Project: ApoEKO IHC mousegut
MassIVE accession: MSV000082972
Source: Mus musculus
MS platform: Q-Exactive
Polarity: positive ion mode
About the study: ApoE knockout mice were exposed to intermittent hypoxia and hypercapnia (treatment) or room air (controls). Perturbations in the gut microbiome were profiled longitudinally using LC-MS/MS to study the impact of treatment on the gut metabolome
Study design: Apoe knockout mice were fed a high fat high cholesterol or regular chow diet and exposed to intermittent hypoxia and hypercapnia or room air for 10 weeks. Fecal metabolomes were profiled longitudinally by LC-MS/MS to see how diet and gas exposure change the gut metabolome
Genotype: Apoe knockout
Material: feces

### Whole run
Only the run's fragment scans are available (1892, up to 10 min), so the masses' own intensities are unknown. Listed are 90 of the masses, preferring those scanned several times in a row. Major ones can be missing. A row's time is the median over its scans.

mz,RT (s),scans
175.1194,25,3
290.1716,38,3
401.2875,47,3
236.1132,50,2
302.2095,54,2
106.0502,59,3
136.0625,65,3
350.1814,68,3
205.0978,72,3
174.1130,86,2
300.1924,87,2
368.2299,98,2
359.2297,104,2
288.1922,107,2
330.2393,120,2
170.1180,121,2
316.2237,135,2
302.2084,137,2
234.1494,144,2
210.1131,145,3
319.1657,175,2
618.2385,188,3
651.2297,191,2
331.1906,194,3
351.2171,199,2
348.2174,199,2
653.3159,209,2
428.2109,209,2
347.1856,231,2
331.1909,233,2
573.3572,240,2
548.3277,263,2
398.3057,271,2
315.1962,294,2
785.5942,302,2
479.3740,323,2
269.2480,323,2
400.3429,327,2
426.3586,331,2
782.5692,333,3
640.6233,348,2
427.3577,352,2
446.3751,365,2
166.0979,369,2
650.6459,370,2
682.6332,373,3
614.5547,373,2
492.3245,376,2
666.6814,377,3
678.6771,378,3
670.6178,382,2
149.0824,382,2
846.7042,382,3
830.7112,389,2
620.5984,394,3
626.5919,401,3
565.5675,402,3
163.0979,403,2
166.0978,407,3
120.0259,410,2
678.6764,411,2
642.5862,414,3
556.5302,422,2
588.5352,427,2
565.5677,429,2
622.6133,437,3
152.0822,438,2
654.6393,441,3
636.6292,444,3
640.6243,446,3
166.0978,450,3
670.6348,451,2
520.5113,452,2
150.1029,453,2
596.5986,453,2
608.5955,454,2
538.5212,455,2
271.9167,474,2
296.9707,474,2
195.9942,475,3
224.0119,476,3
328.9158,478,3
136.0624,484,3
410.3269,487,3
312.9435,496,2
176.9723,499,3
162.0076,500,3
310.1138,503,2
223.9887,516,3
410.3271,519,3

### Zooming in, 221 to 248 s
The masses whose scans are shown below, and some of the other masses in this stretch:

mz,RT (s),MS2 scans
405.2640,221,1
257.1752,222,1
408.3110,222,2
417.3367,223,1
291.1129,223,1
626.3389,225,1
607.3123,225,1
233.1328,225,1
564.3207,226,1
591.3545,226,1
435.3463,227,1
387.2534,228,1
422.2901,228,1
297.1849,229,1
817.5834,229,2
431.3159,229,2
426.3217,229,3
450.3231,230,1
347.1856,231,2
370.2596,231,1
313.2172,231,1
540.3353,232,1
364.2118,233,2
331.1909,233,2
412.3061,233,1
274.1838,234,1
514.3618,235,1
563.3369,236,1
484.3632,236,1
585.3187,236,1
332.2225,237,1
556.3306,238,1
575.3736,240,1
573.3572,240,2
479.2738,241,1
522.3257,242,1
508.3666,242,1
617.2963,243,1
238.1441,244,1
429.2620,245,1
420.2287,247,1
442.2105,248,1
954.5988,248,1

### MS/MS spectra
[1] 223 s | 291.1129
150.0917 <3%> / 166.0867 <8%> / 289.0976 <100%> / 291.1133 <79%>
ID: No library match. Tentative formulas, best first: C18H15N2O2+ 0.87. The first would be C18H14N2O2 as [M+H]+.

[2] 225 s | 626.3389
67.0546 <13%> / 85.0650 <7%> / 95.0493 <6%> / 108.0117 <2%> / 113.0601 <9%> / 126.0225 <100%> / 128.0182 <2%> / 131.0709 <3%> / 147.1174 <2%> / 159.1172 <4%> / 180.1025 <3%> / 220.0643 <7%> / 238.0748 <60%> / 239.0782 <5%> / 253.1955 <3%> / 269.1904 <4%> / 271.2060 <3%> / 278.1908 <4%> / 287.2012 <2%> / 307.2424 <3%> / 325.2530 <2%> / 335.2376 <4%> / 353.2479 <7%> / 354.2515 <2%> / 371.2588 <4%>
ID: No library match. Formula: undetermined. Low-mass fragments fit 113.0601 C6H9O2+, 95.0493 C6H7O+, 85.0650 C5H9O+, 67.0546 C5H7+.

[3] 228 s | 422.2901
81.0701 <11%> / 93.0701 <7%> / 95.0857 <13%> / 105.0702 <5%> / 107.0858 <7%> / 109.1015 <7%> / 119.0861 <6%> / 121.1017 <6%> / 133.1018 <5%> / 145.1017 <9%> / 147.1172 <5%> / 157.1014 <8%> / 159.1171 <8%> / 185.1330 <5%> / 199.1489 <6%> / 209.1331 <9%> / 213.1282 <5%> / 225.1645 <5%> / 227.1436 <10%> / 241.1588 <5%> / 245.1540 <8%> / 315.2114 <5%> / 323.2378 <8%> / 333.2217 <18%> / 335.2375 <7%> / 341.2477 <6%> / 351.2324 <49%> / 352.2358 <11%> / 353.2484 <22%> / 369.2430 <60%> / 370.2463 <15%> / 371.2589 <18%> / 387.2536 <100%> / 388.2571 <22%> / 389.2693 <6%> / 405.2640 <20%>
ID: Tentatively 3a-7,12-diketo-cholanic-acid, CC(CCC(=O)O)C1CCC2C3C(=O)CC4CC(O)CCC4(C)C3CC(=O)C12C or a related isomer (C24H36O5, [M+NH4]+). (p = 0.65).
Fragment ions:
  m/z 81.0701 C6H9+
  m/z 93.0701 C7H9+
  m/z 95.0857 C7H11+
  m/z 105.0702 C8H9+
  m/z 107.0858 C8H11+
  m/z 109.1015 C8H13+
  m/z 119.0861 C9H11+
  m/z 121.1017 C9H13+
  m/z 133.1018 C10H13+
  m/z 145.1017 C11H13+
  m/z 147.1172 C11H15+
  m/z 157.1014 C12H13+
  m/z 159.1171 C12H15+
  m/z 185.1330 C14H17+
  m/z 199.1489 C15H19+
  m/z 209.1331 C16H17+
  m/z 213.1282 C15H17O+
  m/z 225.1645 C17H21+
  m/z 227.1436 C16H19O+
  m/z 245.1540 C16H21O2+
  m/z 323.2378 C23H31O+
  m/z 333.2217 C24H29O+
  m/z 341.2477 C23H33O2+
  m/z 351.2324 C24H31O2+
  m/z 369.2430 C24H33O3+ (2 H2O + NH3 lost)
  m/z 387.2536 C24H35O4+ (H2O + NH3 lost)
  m/z 405.2640 C24H37O5+ (NH3 lost)
Structure candidates for C24H36O5 [M+NH4]+, most likely first:
  3a-7,12-diketo-cholanic-acid, CC(CCC(=O)O)C1CCC2C3C(=O)CC4CC(O)CCC4(C)C3CC(=O)C12C (0.34)
  3alpha-Hydroxy-1,7-dioxo-5beta-cholan-24-oic Acid, CC(CCC(=O)O)C1CCC2C3C(=O)CC4CC(O)CC(=O)C4(C)C3CCC12C (0.05)
  CC(CCC(=O)O)C1CCC2C3CC(=O)C4CC(=O)CCC4(C)C3CC(O)C12C (0.03)
  not listed (0.58)

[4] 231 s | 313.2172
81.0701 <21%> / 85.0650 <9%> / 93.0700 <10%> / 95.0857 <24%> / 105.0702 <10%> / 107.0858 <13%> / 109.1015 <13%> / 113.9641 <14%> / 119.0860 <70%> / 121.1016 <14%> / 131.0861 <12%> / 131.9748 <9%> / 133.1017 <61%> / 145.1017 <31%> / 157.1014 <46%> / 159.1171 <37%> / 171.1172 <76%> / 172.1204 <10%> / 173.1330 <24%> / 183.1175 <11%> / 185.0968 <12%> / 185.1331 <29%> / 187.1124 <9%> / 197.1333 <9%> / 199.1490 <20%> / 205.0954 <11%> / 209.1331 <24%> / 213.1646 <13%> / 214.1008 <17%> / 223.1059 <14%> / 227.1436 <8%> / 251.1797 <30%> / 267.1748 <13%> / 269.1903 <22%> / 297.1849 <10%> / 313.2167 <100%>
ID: Best ion formula, uncertain: C21H29O2+. (p = 0.81).
Fragment ions:
  m/z 81.0701 C6H9+
  m/z 85.0650 C5H9O+
  m/z 93.0700 C7H9+
  m/z 95.0857 C7H11+
  m/z 105.0702 C8H9+
  m/z 107.0858 C8H11+
  m/z 109.1015 C8H13+
  m/z 119.0860 C9H11+
  m/z 121.1016 C9H13+
  m/z 131.0861 C10H11+
  m/z 133.1017 C10H13+
  m/z 145.1017 C11H13+
  m/z 157.1014 C12H13+
  m/z 159.1171 C12H15+
  m/z 171.1172 C13H15+
  m/z 173.1330 C13H17+
  m/z 183.1175 C14H15+
  m/z 185.0968 C13H13O+
  m/z 185.1331 C14H17+
  m/z 187.1124 C13H15O+
  m/z 197.1333 C15H17+
  m/z 199.1490 C15H19+
  m/z 209.1331 C16H17+
  m/z 213.1646 C16H21+
  m/z 227.1436 C16H19O+ (C5H10O lost)
  m/z 251.1797 C19H23+ (C2H6O2 lost)
  m/z 267.1748 C19H23O+ (C2H6O lost)
  m/z 269.1903 C19H25O+ (C2H4O lost)
  m/z 297.1849 C20H25O2+ (CH4 lost)
  m/z 313.2167 C21H29O2+ (precursor)

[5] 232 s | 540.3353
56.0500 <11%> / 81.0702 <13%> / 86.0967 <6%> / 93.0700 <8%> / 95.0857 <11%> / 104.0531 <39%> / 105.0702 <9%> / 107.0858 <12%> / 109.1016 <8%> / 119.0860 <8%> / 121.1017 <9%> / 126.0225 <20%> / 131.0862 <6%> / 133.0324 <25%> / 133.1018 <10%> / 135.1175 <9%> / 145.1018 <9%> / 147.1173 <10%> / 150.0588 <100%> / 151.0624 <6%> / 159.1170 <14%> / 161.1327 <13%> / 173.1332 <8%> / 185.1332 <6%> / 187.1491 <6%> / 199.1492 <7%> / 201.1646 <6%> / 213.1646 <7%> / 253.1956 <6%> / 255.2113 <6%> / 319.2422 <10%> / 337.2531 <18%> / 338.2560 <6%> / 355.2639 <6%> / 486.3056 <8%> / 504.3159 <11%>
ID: Likely formula C29H49NO6S ([M+H]+, ion C29H50NO6S+). (p = 0.96). Class: Steroids and steroid derivatives.
Fragment ions:
  m/z 56.0500 C3H6N+
  m/z 81.0702 C6H9+
  m/z 86.0967 C5H12N+
  m/z 93.0700 C7H9+
  m/z 95.0857 C7H11+
  m/z 104.0531 C4H10NS+
  m/z 105.0702 C8H9+
  m/z 107.0858 C8H11+
  m/z 109.1016 C8H13+
  m/z 119.0860 C9H11+
  m/z 121.1017 C9H13+
  m/z 126.0225 C2H8NO3S+
  m/z 131.0862 C10H11+
  m/z 133.0324 C5H9O2S+
  m/z 133.1018 C10H13+
  m/z 135.1175 C10H15+
  m/z 145.1018 C11H13+
  m/z 147.1173 C11H15+
  m/z 150.0588 C5H12NO2S+
  m/z 159.1170 C12H15+
  m/z 161.1327 C12H17+
  m/z 173.1332 C13H17+
  m/z 185.1332 C14H17+
  m/z 187.1491 C14H19+
  m/z 199.1492 C15H19+
  m/z 201.1646 C15H21+
  m/z 213.1646 C16H21+
  m/z 253.1956 C19H25+
  m/z 255.2113 C19H27+
  m/z 355.2639 C24H35O2+
  m/z 486.3056 C29H44NO3S+ (3 H2O lost)
  m/z 504.3159 C29H46NO4S+ (2 H2O lost)

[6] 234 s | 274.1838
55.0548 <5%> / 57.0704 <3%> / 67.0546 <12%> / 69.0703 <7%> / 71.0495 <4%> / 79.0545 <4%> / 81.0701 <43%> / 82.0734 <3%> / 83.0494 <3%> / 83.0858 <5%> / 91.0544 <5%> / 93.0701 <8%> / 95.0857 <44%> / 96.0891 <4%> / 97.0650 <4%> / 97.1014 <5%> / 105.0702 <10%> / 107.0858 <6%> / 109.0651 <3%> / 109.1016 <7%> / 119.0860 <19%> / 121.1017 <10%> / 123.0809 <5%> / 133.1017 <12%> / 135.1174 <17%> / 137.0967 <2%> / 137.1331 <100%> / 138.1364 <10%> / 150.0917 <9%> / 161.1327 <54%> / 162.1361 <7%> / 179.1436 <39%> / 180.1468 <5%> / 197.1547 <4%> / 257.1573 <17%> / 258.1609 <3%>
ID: Best ion formula, uncertain: C14H28NO2S+. (p = 0.71).
Fragment ions:
  m/z 55.0548 C4H7+
  m/z 67.0546 C5H7+
  m/z 69.0703 C5H9+
  m/z 81.0701 C6H9+
  m/z 83.0858 C6H11+
  m/z 91.0544 C7H7+
  m/z 93.0701 C7H9+
  m/z 95.0857 C7H11+
  m/z 97.1014 C7H13+
  m/z 105.0702 C8H9+
  m/z 107.0858 C8H11+
  m/z 109.1016 C8H13+
  m/z 119.0860 C9H11+
  m/z 121.1017 C9H13+
  m/z 123.0809 C8H11O+
  m/z 133.1017 C10H13+
  m/z 135.1174 C10H15+
  m/z 137.1331 C10H17+
  m/z 150.0917 C9H12NO+
  m/z 161.1327 C12H17+
  m/z 179.1436 C12H19O+
  m/z 197.1547 C12H21O2+ (C2H7NS lost)
  m/z 257.1573 C14H25O2S+ (NH3 lost)

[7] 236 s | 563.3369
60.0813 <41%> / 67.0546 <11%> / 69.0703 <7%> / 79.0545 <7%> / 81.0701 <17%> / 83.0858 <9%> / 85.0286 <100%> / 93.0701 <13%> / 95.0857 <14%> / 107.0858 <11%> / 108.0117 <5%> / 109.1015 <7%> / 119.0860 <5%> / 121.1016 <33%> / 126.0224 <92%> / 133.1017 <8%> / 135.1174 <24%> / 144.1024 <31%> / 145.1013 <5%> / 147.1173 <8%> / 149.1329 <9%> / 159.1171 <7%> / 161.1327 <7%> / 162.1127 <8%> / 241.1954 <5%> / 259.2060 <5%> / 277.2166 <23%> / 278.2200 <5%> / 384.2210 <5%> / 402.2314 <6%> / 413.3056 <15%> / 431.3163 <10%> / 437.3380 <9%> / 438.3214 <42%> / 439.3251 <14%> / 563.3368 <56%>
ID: Likely formula C27H50N2O8S ([M+H]+, ion C27H51N2O8S+). (p = 0.95).
Fragment ions:
  m/z 60.0813 C3H10N+
  m/z 67.0546 C5H7+
  m/z 69.0703 C5H9+
  m/z 79.0545 C6H7+
  m/z 81.0701 C6H9+
  m/z 83.0858 C6H11+
  m/z 85.0286 C4H5O2+
  m/z 93.0701 C7H9+
  m/z 95.0857 C7H11+
  m/z 107.0858 C8H11+
  m/z 108.0117 C2H6NO2S+
  m/z 109.1015 C8H13+
  m/z 119.0860 C9H11+
  m/z 121.1016 C9H13+
  m/z 126.0224 C2H8NO3S+
  m/z 133.1017 C10H13+
  m/z 135.1174 C10H15+
  m/z 144.1024 C7H14NO2+
  m/z 145.1013 C11H13+
  m/z 147.1173 C11H15+
  m/z 149.1329 C11H17+
  m/z 159.1171 C12H15+
  m/z 161.1327 C12H17+
  m/z 162.1127 C7H16NO3+
  m/z 241.1954 C18H25+
  m/z 259.2060 C18H27O+
  m/z 277.2166 C18H29O2+
  m/z 384.2210 C20H34NO4S+
  m/z 402.2314 C20H36NO5S+
  m/z 437.3380 C25H45N2O4+
  m/z 438.3214 C25H44NO5+
  m/z 563.3368 C27H51N2O8S+ (precursor)
Structure candidates for C27H50N2O8S [M+H]+, most likely first:
  C[N+](C)(C)CC(CC(=O)[O-])OC(=O)CCCCCCCC=CCCCCCCCC(=O)NCCS(=O)(=O)O (in silico) (0.19)
  not listed (0.81)

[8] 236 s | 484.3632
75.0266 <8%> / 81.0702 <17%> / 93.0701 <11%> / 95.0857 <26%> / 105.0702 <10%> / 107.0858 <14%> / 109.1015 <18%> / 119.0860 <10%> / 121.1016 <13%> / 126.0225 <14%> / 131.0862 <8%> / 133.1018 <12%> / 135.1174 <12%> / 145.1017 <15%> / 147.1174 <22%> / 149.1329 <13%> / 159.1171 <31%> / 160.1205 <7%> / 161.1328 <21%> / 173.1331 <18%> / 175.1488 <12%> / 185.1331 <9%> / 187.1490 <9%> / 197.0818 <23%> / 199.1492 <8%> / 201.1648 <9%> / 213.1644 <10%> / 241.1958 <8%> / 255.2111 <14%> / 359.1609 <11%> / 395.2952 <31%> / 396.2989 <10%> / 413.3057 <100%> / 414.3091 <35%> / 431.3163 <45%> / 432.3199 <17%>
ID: Likely formula C27H46O6 ([M+NH4]+, ion C27H50NO6+). (p = 0.96).
Fragment ions:
  m/z 81.0702 C6H9+
  m/z 93.0701 C7H9+
  m/z 95.0857 C7H11+
  m/z 105.0702 C8H9+
  m/z 107.0858 C8H11+
  m/z 109.1015 C8H13+
  m/z 119.0860 C9H11+
  m/z 121.1016 C9H13+
  m/z 131.0862 C10H11+
  m/z 133.1018 C10H13+
  m/z 135.1174 C10H15+
  m/z 145.1017 C11H13+
  m/z 147.1174 C11H15+
  m/z 149.1329 C11H17+
  m/z 159.1171 C12H15+
  m/z 161.1328 C12H17+
  m/z 173.1331 C13H17+
  m/z 175.1488 C13H19+
  m/z 185.1331 C14H17+
  m/z 187.1490 C14H19+
  m/z 197.0818 C10H13O4+
  m/z 199.1492 C15H19+
  m/z 201.1648 C15H21+
  m/z 213.1644 C16H21+
  m/z 241.1958 C18H25+
  m/z 255.2111 C19H27+
  m/z 395.2952 C27H39O2+
  m/z 413.3057 C27H41O3+
  m/z 431.3163 C27H43O4+ (2 H2O + NH3 lost)
Structure candidates for C27H46O6 [M+NH4]+, most likely first:
  CC(CCC(O)C(C)C(=O)O)C1CCC2C3C(O)CC4CC(O)CCC4(C)C3CC(O)C12C (0.09)
  CC(CCCC(CO)C(=O)O)C1CCC2C3C(O)CC4CC(O)CCC4(C)C3CC(O)C12C (0.08)
  CC(CCCC(C)C1CCC2C3C(O)CC4CC(O)CC(O)C4(C)C3CC(O)C12C)C(=O)O (0.03)
  not listed (0.80)

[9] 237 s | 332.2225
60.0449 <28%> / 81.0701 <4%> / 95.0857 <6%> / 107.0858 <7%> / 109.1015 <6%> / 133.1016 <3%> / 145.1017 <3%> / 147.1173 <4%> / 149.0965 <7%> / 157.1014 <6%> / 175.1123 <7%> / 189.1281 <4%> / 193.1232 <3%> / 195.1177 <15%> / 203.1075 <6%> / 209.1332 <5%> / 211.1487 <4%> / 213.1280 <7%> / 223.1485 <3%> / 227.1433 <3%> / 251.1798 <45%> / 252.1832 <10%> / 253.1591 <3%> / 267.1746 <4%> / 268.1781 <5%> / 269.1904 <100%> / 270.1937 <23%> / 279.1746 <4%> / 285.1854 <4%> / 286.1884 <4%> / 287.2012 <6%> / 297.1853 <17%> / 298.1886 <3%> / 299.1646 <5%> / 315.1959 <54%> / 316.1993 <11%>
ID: The ion is C20H30NO3+. (p = 1.00).
Fragment ions:
  m/z 81.0701 C6H9+
  m/z 95.0857 C7H11+
  m/z 107.0858 C8H11+
  m/z 109.1015 C8H13+
  m/z 149.0965 C10H13O+
  m/z 157.1014 C12H13+
  m/z 175.1123 C12H15O+
  m/z 189.1281 C13H17O+
  m/z 203.1075 C13H15O2+
  m/z 213.1280 C15H17O+
  m/z 251.1798 C19H23+
  m/z 267.1746 C19H23O+
  m/z 269.1904 C19H25O+ (CH5NO2 lost)
  m/z 279.1746 C20H23O+ (2 H2O + NH3 lost)
  m/z 285.1854 C19H25O2+ (CH5NO lost)
  m/z 287.2012 C19H27O2+ (CH3NO lost)
  m/z 297.1853 C20H25O2+ (H2O + NH3 lost)
  m/z 315.1959 C20H27O3+ (NH3 lost)

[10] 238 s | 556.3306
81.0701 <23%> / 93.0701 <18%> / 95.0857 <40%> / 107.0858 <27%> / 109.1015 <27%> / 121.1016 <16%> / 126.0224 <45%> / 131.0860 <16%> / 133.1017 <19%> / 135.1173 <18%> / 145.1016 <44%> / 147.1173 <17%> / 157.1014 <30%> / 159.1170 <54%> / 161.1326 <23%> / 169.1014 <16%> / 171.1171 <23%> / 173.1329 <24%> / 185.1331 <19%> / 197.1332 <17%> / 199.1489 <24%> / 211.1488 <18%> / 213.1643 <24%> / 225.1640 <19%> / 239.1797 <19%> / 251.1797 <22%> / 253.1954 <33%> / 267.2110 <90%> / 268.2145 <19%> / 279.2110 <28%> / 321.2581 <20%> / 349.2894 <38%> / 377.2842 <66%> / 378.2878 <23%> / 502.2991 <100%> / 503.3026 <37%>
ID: Likely formula C29H49NO7S ([M+H]+, ion C29H50NO7S+). (p = 0.86).
Fragment ions:
  m/z 81.0701 C6H9+
  m/z 93.0701 C7H9+
  m/z 95.0857 C7H11+
  m/z 107.0858 C8H11+
  m/z 109.1015 C8H13+
  m/z 121.1016 C9H13+
  m/z 126.0224 C2H8NO3S+
  m/z 131.0860 C10H11+
  m/z 133.1017 C10H13+
  m/z 135.1173 C10H15+
  m/z 145.1016 C11H13+
  m/z 147.1173 C11H15+
  m/z 157.1014 C12H13+
  m/z 159.1170 C12H15+
  m/z 161.1326 C12H17+
  m/z 169.1014 C13H13+
  m/z 171.1171 C13H15+
  m/z 173.1329 C13H17+
  m/z 185.1331 C14H17+
  m/z 197.1332 C15H17+
  m/z 199.1489 C15H19+
  m/z 211.1488 C16H19+
  m/z 213.1643 C16H21+
  m/z 225.1640 C17H21+
  m/z 239.1797 C18H23+
  m/z 251.1797 C19H23+
  m/z 253.1954 C19H25+
  m/z 267.2110 C20H27+
  m/z 279.2110 C21H27+
  m/z 349.2894 C26H37+
  m/z 377.2842 C27H37O+
  m/z 502.2991 C29H44NO4S+ (3 H2O lost)

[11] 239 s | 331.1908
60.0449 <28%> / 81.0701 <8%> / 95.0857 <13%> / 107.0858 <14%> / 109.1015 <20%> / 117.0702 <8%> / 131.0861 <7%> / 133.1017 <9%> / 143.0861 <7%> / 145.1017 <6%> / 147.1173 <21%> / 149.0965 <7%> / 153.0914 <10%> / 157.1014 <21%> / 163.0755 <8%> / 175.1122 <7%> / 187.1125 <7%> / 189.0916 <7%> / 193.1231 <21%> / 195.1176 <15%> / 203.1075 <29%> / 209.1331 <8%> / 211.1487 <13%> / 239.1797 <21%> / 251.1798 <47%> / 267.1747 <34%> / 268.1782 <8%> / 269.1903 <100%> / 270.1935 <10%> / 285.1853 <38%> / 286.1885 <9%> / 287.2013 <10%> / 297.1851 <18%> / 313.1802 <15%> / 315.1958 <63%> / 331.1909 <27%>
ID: The ion is C20H27O4+. (p = 1.00). Class: Prenol lipids.
Fragment ions:
  m/z 81.0701 C6H9+
  m/z 95.0857 C7H11+
  m/z 107.0858 C8H11+
  m/z 109.1015 C8H13+
  m/z 117.0702 C9H9+
  m/z 131.0861 C10H11+
  m/z 133.1017 C10H13+
  m/z 143.0861 C11H11+
  m/z 145.1017 C11H13+
  m/z 147.1173 C11H15+
  m/z 149.0965 C10H13O+
  m/z 153.0914 C9H13O2+
  m/z 157.1014 C12H13+
  m/z 163.0755 C10H11O2+
  m/z 175.1122 C12H15O+
  m/z 187.1125 C13H15O+
  m/z 189.0916 C12H13O2+
  m/z 193.1231 C12H17O2+
  m/z 195.1176 C15H15+
  m/z 203.1075 C13H15O2+
  m/z 209.1331 C16H17+
  m/z 211.1487 C16H19+
  m/z 239.1797 C18H23+ (C2H4O4 lost)
  m/z 251.1798 C19H23+ (CH4O4 lost)
  m/z 267.1747 C19H23O+ (CH2O2 + H2O lost)
  m/z 269.1903 C19H25O+ (CH2O3 lost)
  m/z 285.1853 C19H25O2+ (CH2O2 lost)
  m/z 287.2013 C19H27O2+ (CO2 lost)
  m/z 313.1802 C20H25O3+ (H2O lost)
  m/z 331.1909 C20H27O4+ (precursor)

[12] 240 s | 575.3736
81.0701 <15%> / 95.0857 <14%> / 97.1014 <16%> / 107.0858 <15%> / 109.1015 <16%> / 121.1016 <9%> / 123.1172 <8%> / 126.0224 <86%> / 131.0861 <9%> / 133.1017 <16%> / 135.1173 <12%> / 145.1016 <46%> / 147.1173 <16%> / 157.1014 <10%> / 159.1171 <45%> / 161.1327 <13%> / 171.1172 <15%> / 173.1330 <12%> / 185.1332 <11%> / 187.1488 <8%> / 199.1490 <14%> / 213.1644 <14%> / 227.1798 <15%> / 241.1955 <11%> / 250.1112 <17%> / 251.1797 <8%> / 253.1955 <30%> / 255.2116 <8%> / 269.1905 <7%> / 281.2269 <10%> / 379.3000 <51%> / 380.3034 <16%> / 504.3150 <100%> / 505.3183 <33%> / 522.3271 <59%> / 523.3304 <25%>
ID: Tentatively CC(CCCC(C)C1CCC2C3C(O)CC4CC(O)CCC4(C)C3CC(O)C12C)C(=O)NCCS(=O)(=O)O or a related isomer (C29H51NO7S, [M+NH4]+). (p = 0.52). Class: Steroids and steroid derivatives.
Fragment ions:
  m/z 81.0701 C6H9+
  m/z 95.0857 C7H11+
  m/z 97.1014 C7H13+
  m/z 107.0858 C8H11+
  m/z 109.1015 C8H13+
  m/z 121.1016 C9H13+
  m/z 123.1172 C9H15+
  m/z 126.0224 C2H8NO3S+
  m/z 131.0861 C10H11+
  m/z 133.1017 C10H13+
  m/z 135.1173 C10H15+
  m/z 145.1016 C11H13+
  m/z 147.1173 C11H15+
  m/z 157.1014 C12H13+
  m/z 159.1171 C12H15+
  m/z 161.1327 C12H17+
  m/z 171.1172 C13H15+
  m/z 173.1330 C13H17+
  m/z 185.1332 C14H17+
  m/z 187.1488 C14H19+
  m/z 199.1490 C15H19+
  m/z 213.1644 C16H21+
  m/z 227.1798 C17H23+
  m/z 241.1955 C18H25+
  m/z 250.1112 C10H20NO4S+
  m/z 253.1955 C19H25+
  m/z 255.2116 C19H27+
  m/z 269.1905 C19H25O+
  m/z 281.2269 C21H29+
  m/z 504.3150 C29H46NO4S+
  m/z 522.3271 C29H48NO5S+ (2 H2O + NH3 lost)
Structure candidates for C29H51NO7S [M+NH4]+, most likely first:
  CC(CCCC(C)C1CCC2C3C(O)CC4CC(O)CCC4(C)C3CC(O)C12C)C(=O)NCCS(=O)(=O)O (0.27)
  CC(CCCC(C)C1CCC2C3C(O)CC4CC(O)CC(O)C4(C)C3CCC12C)C(=O)NCCS(=O)(=O)O (0.03)
  not listed (0.70)

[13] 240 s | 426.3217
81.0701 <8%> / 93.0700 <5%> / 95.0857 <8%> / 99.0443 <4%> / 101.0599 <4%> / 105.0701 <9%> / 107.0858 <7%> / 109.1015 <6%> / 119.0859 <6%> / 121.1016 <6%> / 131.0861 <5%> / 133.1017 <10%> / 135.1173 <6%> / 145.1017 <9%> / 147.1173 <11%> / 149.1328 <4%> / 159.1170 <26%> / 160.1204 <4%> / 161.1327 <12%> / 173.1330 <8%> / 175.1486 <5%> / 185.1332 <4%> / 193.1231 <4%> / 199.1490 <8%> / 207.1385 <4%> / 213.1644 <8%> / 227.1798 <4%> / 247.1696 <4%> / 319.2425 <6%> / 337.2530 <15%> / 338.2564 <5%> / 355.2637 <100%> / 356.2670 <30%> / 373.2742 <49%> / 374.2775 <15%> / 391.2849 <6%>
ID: [M+NH4]+ of C24H40O5; best candidate, uncertain: Muricholic acid, CC(CCC(=O)O)C1CCC2C3C(O)C(O)C4CC(O)CCC4(C)C3CCC12C. (p = 0.54).
Fragment ions:
  m/z 81.0701 C6H9+
  m/z 93.0700 C7H9+
  m/z 95.0857 C7H11+
  m/z 105.0701 C8H9+
  m/z 107.0858 C8H11+
  m/z 109.1015 C8H13+
  m/z 119.0859 C9H11+
  m/z 121.1016 C9H13+
  m/z 131.0861 C10H11+
  m/z 133.1017 C10H13+
  m/z 135.1173 C10H15+
  m/z 145.1017 C11H13+
  m/z 147.1173 C11H15+
  m/z 149.1328 C11H17+
  m/z 159.1170 C12H15+
  m/z 161.1327 C12H17+
  m/z 173.1330 C13H17+
  m/z 175.1486 C13H19+
  m/z 185.1332 C14H17+
  m/z 199.1490 C15H19+
  m/z 213.1644 C16H21+
  m/z 337.2530 C24H33O+
  m/z 355.2637 C24H35O2+
  m/z 373.2742 C24H37O3+ (2 H2O + NH3 lost)
  m/z 391.2849 C24H39O4+ (H2O + NH3 lost)
Structure candidates for C24H40O5 [M+NH4]+, most likely first:
  Muricholic acid, CC(CCC(=O)O)C1CCC2C3C(O)C(O)C4CC(O)CCC4(C)C3CCC12C (0.54)
  CC(CCC(=O)O)C1CCC2C3C(O)CC4CC(O)CCC4(C)C3C(O)CC12C (0.05)
  not listed (0.41)

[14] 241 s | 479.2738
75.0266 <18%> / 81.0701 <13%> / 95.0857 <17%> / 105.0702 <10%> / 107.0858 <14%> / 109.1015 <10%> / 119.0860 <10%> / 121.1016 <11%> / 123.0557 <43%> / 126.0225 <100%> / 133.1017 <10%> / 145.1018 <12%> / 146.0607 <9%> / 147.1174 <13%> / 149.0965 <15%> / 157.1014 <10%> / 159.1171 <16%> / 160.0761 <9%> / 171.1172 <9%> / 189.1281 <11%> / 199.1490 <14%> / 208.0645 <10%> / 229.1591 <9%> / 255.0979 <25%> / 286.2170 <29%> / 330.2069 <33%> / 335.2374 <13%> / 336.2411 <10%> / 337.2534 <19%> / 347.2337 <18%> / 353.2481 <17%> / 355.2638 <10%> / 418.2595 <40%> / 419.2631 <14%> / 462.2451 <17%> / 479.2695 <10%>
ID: Best ion formula, uncertain: C25H39N2O7+. (p = 0.74).
Fragment ions:
  m/z 81.0701 C6H9+
  m/z 95.0857 C7H11+
  m/z 105.0702 C8H9+
  m/z 107.0858 C8H11+
  m/z 109.1015 C8H13+
  m/z 119.0860 C9H11+
  m/z 121.1016 C9H13+
  m/z 123.0557 C6H7N2O+
  m/z 133.1017 C10H13+
  m/z 145.1018 C11H13+
  m/z 146.0607 C9H8NO+
  m/z 147.1174 C11H15+
  m/z 149.0965 C10H13O+
  m/z 157.1014 C12H13+
  m/z 159.1171 C12H15+
  m/z 160.0761 C10H10NO+
  m/z 171.1172 C13H15+
  m/z 189.1281 C13H17O+
  m/z 199.1490 C15H19+
  m/z 229.1591 C16H21O+
  m/z 255.0979 C11H15N2O5+
  m/z 286.2170 C19H28NO+
  m/z 330.2069 C20H28NO3+
  m/z 335.2374 C24H31O+
  m/z 337.2534 C24H33O+
  m/z 347.2337 C20H31N2O3+
  m/z 353.2481 C24H33O2+
  m/z 355.2638 C24H35O2+
  m/z 418.2595 C24H36NO5+ (CH3NO2 lost)

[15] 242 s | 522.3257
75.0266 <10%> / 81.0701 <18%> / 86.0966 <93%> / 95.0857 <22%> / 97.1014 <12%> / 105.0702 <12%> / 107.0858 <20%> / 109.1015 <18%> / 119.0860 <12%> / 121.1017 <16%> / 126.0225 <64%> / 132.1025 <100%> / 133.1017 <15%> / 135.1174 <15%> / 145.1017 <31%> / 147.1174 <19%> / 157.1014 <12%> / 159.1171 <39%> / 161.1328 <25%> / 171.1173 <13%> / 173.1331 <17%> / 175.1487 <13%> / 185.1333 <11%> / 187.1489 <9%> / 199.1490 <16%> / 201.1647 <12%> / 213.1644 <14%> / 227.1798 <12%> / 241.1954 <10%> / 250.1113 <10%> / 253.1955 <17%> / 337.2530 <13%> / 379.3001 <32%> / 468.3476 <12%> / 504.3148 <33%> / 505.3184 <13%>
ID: Comes out with scan 12, and together they fit one molecule, C29H51NO7S, as [M+NH4]+ there and [M+H-2H2O]+ here. The ion is then C29H48NO5S+.
Fragment ions:
  m/z 75.0266 C3H7S+
  m/z 81.0701 C6H9+
  m/z 86.0966 C5H12N+
  m/z 95.0857 C7H11+
  m/z 97.1014 C7H13+
  m/z 105.0702 C8H9+
  m/z 107.0858 C8H11+
  m/z 109.1015 C8H13+
  m/z 119.0860 C9H11+
  m/z 121.1017 C9H13+
  m/z 126.0225 C2H8NO3S+
  m/z 132.1025 C6H14NO2+
  m/z 133.1017 C10H13+
  m/z 135.1174 C10H15+
  m/z 145.1017 C11H13+
  m/z 147.1174 C11H15+
  m/z 157.1014 C12H13+
  m/z 159.1171 C12H15+
  m/z 161.1328 C12H17+
  m/z 171.1173 C13H15+
  m/z 173.1331 C13H17+
  m/z 175.1487 C13H19+
  m/z 185.1333 C14H17+
  m/z 187.1489 C14H19+
  m/z 199.1490 C15H19+
  m/z 201.1647 C15H21+
  m/z 213.1644 C16H21+
  m/z 227.1798 C17H23+
  m/z 241.1954 C18H25+
  m/z 250.1113 C10H20NO4S+
  m/z 253.1955 C19H25+
  m/z 337.2530 C24H33O+
  m/z 379.3001 C27H39O+
  m/z 504.3148 C29H46NO4S+ (H2O lost)

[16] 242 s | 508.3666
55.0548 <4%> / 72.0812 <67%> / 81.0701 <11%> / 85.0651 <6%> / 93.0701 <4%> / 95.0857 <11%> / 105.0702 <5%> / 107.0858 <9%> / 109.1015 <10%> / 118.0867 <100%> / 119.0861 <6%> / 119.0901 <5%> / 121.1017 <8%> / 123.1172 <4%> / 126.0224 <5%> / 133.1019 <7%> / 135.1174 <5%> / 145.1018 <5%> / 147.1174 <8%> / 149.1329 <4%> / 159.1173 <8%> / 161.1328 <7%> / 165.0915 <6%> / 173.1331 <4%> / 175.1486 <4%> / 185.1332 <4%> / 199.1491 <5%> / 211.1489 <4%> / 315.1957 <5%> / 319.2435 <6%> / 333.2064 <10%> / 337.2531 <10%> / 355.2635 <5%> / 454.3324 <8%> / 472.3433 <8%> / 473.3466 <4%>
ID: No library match. Formula: undetermined. Low-mass fragments fit 161.1328 C12H17+, 159.1173 C12H15+, 147.1174 C11H15+, 145.1018 C11H13+, 135.1174 C10H15+, 133.1019 C10H13+, 121.1017 C9H13+, 119.0861 C9H11+, 118.0867 C5H12NO2+, 109.1015 C8H13+, 107.0858 C8H11+, 95.0857 C7H11+, 85.0651 C5H9O+, 81.0701 C6H9+, 72.0812 C4H10N+.

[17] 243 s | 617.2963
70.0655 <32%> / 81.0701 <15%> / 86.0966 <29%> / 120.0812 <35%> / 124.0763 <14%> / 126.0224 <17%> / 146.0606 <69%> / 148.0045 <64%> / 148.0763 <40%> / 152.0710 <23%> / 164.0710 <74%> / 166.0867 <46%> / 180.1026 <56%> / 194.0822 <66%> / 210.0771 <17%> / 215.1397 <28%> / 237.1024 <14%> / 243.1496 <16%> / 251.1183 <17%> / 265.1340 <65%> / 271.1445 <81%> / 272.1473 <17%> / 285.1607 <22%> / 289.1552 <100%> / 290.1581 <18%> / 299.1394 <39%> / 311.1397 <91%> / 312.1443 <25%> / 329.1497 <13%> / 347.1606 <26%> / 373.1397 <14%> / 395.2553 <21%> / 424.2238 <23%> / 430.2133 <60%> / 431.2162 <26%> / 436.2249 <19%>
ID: Best ion formula, uncertain: C34H41N4O7+. (p = 0.50).
Fragment ions:
  m/z 70.0655 C4H8N+
  m/z 81.0701 C6H9+
  m/z 86.0966 C5H12N+
  m/z 120.0812 C8H10N+
  m/z 124.0763 C7H10NO+
  m/z 146.0606 C9H8NO+
  m/z 148.0763 C9H10NO+
  m/z 152.0710 C8H10NO2+
  m/z 164.0710 C9H10NO2+
  m/z 166.0867 C9H12NO2+
  m/z 180.1026 C10H14NO2+
  m/z 194.0822 C10H12NO3+
  m/z 210.0771 C10H12NO4+
  m/z 215.1397 C10H19N2O3+
  m/z 237.1024 C15H13N2O+
  m/z 243.1496 C15H19N2O+
  m/z 251.1183 C16H15N2O+
  m/z 265.1340 C17H17N2O+
  m/z 271.1445 C16H19N2O2+
  m/z 285.1607 C17H21N2O2+
  m/z 289.1552 C16H21N2O3+
  m/z 299.1394 C17H19N2O3+
  m/z 311.1397 C18H19N2O3+
  m/z 329.1497 C18H21N2O4+
  m/z 347.1606 C18H23N2O5+
  m/z 373.1397 C19H21N2O6+
  m/z 424.2238 C24H30N3O4+
  m/z 430.2133 C26H28N3O3+
  m/z 436.2249 C25H30N3O4+

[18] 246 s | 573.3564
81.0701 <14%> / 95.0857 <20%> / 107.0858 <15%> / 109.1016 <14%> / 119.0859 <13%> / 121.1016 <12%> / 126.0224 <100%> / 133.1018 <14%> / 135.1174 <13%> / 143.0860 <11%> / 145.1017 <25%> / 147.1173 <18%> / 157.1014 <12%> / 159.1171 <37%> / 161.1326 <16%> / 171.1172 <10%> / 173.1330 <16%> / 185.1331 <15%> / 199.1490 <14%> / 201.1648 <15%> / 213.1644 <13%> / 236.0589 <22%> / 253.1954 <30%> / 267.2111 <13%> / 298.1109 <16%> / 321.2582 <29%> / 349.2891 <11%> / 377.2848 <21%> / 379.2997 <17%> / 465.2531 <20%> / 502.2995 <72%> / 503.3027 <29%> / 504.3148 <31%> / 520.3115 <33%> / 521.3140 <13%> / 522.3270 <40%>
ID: Elutes with scan 10, and the two masses fit one molecule, C29H49NO7S, as [M+H]+ there and [M+NH4]+ here. That would make the ion C29H53N2O7S+.
Fragment ions:
  m/z 81.0701 C6H9+
  m/z 95.0857 C7H11+
  m/z 107.0858 C8H11+
  m/z 109.1016 C8H13+
  m/z 119.0859 C9H11+
  m/z 121.1016 C9H13+
  m/z 126.0224 C2H8NO3S+
  m/z 133.1018 C10H13+
  m/z 135.1174 C10H15+
  m/z 143.0860 C11H11+
  m/z 145.1017 C11H13+
  m/z 147.1173 C11H15+
  m/z 157.1014 C12H13+
  m/z 159.1171 C12H15+
  m/z 161.1326 C12H17+
  m/z 171.1172 C13H15+
  m/z 173.1330 C13H17+
  m/z 185.1331 C14H17+
  m/z 199.1490 C15H19+
  m/z 201.1648 C15H21+
  m/z 213.1644 C16H21+
  m/z 236.0589 C8H14NO5S+
  m/z 253.1954 C19H25+
  m/z 267.2111 C20H27+
  m/z 321.2582 C16H37N2O2S+
  m/z 502.2995 C29H44NO4S+
  m/z 520.3115 C29H46NO5S+ (2 H2O + NH3 lost)

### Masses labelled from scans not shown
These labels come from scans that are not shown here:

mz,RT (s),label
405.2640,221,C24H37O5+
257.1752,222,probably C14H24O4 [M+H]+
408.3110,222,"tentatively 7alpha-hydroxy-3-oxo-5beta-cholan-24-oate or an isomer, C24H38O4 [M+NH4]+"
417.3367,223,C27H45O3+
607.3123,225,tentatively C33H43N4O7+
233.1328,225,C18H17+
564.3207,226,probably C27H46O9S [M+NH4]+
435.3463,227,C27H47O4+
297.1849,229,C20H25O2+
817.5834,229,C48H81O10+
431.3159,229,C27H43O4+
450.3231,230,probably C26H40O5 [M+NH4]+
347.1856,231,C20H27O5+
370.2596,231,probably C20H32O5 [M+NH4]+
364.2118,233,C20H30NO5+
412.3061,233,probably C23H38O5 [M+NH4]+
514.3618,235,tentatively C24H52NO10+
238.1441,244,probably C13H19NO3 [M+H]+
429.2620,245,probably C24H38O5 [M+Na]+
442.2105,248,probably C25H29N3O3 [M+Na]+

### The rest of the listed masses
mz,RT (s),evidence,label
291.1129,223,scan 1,unknown
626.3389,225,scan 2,unknown
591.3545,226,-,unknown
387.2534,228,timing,"probably [M+H-H2O]+ of the molecule that gives 422.2901 (tentatively 3a-7,12-diketo-cholanic-acid or an isomer)"
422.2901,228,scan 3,"tentatively 3a-7,12-diketo-cholanic-acid or an isomer, C24H36O5 [M+NH4]+"
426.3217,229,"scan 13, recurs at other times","tentatively Muricholic acid, C24H40O5 [M+NH4]+ (perhaps background, or a peak's tail)"
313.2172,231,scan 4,tentatively C21H29O2+
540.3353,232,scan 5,probably C29H49NO6S [M+H]+
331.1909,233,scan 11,C20H27O4+
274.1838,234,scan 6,tentatively C14H28NO2S+
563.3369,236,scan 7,probably C27H50N2O8S [M+H]+
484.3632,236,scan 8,probably C27H46O6 [M+NH4]+
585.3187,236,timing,probably [M+Na]+ of the molecule that gives 563.3369 (C27H50N2O8S)
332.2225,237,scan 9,C20H30NO3+
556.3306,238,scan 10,probably C29H49NO7S [M+H]+
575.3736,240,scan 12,"tentatively CC(CCCC(C)C1CCC2C3C(O)CC4CC(O)CCC4(C)C3CC(O)C12C)C(=O)NCCS(=O)(=O)O or an isomer, C29H51NO7S [M+NH4]+"
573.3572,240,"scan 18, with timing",probably [M+NH4]+ of the molecule that gives 556.3306 (C29H49NO7S)
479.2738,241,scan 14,tentatively C25H39N2O7+
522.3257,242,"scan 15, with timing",probably [M+H-2H2O]+ of the molecule that gives 575.3736 (C29H51NO7S)
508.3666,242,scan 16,unknown
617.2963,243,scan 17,tentatively C34H41N4O7+
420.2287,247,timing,probably [M+H]+ of the molecule that gives 442.2105 (C25H29N3O3)
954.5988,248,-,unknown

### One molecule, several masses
- At 228 s, 2 masses probably come from one molecule, tentatively 3a-7,12-diketo-cholanic-acid or an isomer (C24H36O5): 422.2901 [M+NH4]+ and 387.2534 [M+H-H2O]+.
- At 236 s, 2 masses probably come from one molecule, C27H50N2O8S: 563.3369 [M+H]+ and 585.3187 [M+Na]+.
- At 238 s, 2 masses probably come from one molecule, C29H49NO7S: 556.3306 [M+H]+ and 573.3572 [M+NH4]+.
- At 240 s, 2 masses probably come from one molecule, tentatively CC(CCCC(C)C1CCC2C3C(O)CC4CC(O)CCC4(C)C3CC(O)C12C)C(=O)NCCS(=O)(=O)O or an isomer (C29H51NO7S): 575.3736 [M+NH4]+ and 522.3257 [M+H-2H2O]+.
- At 248 s, 2 masses probably come from one molecule, C25H29N3O3: 442.2105 [M+Na]+ and 420.2287 [M+H]+.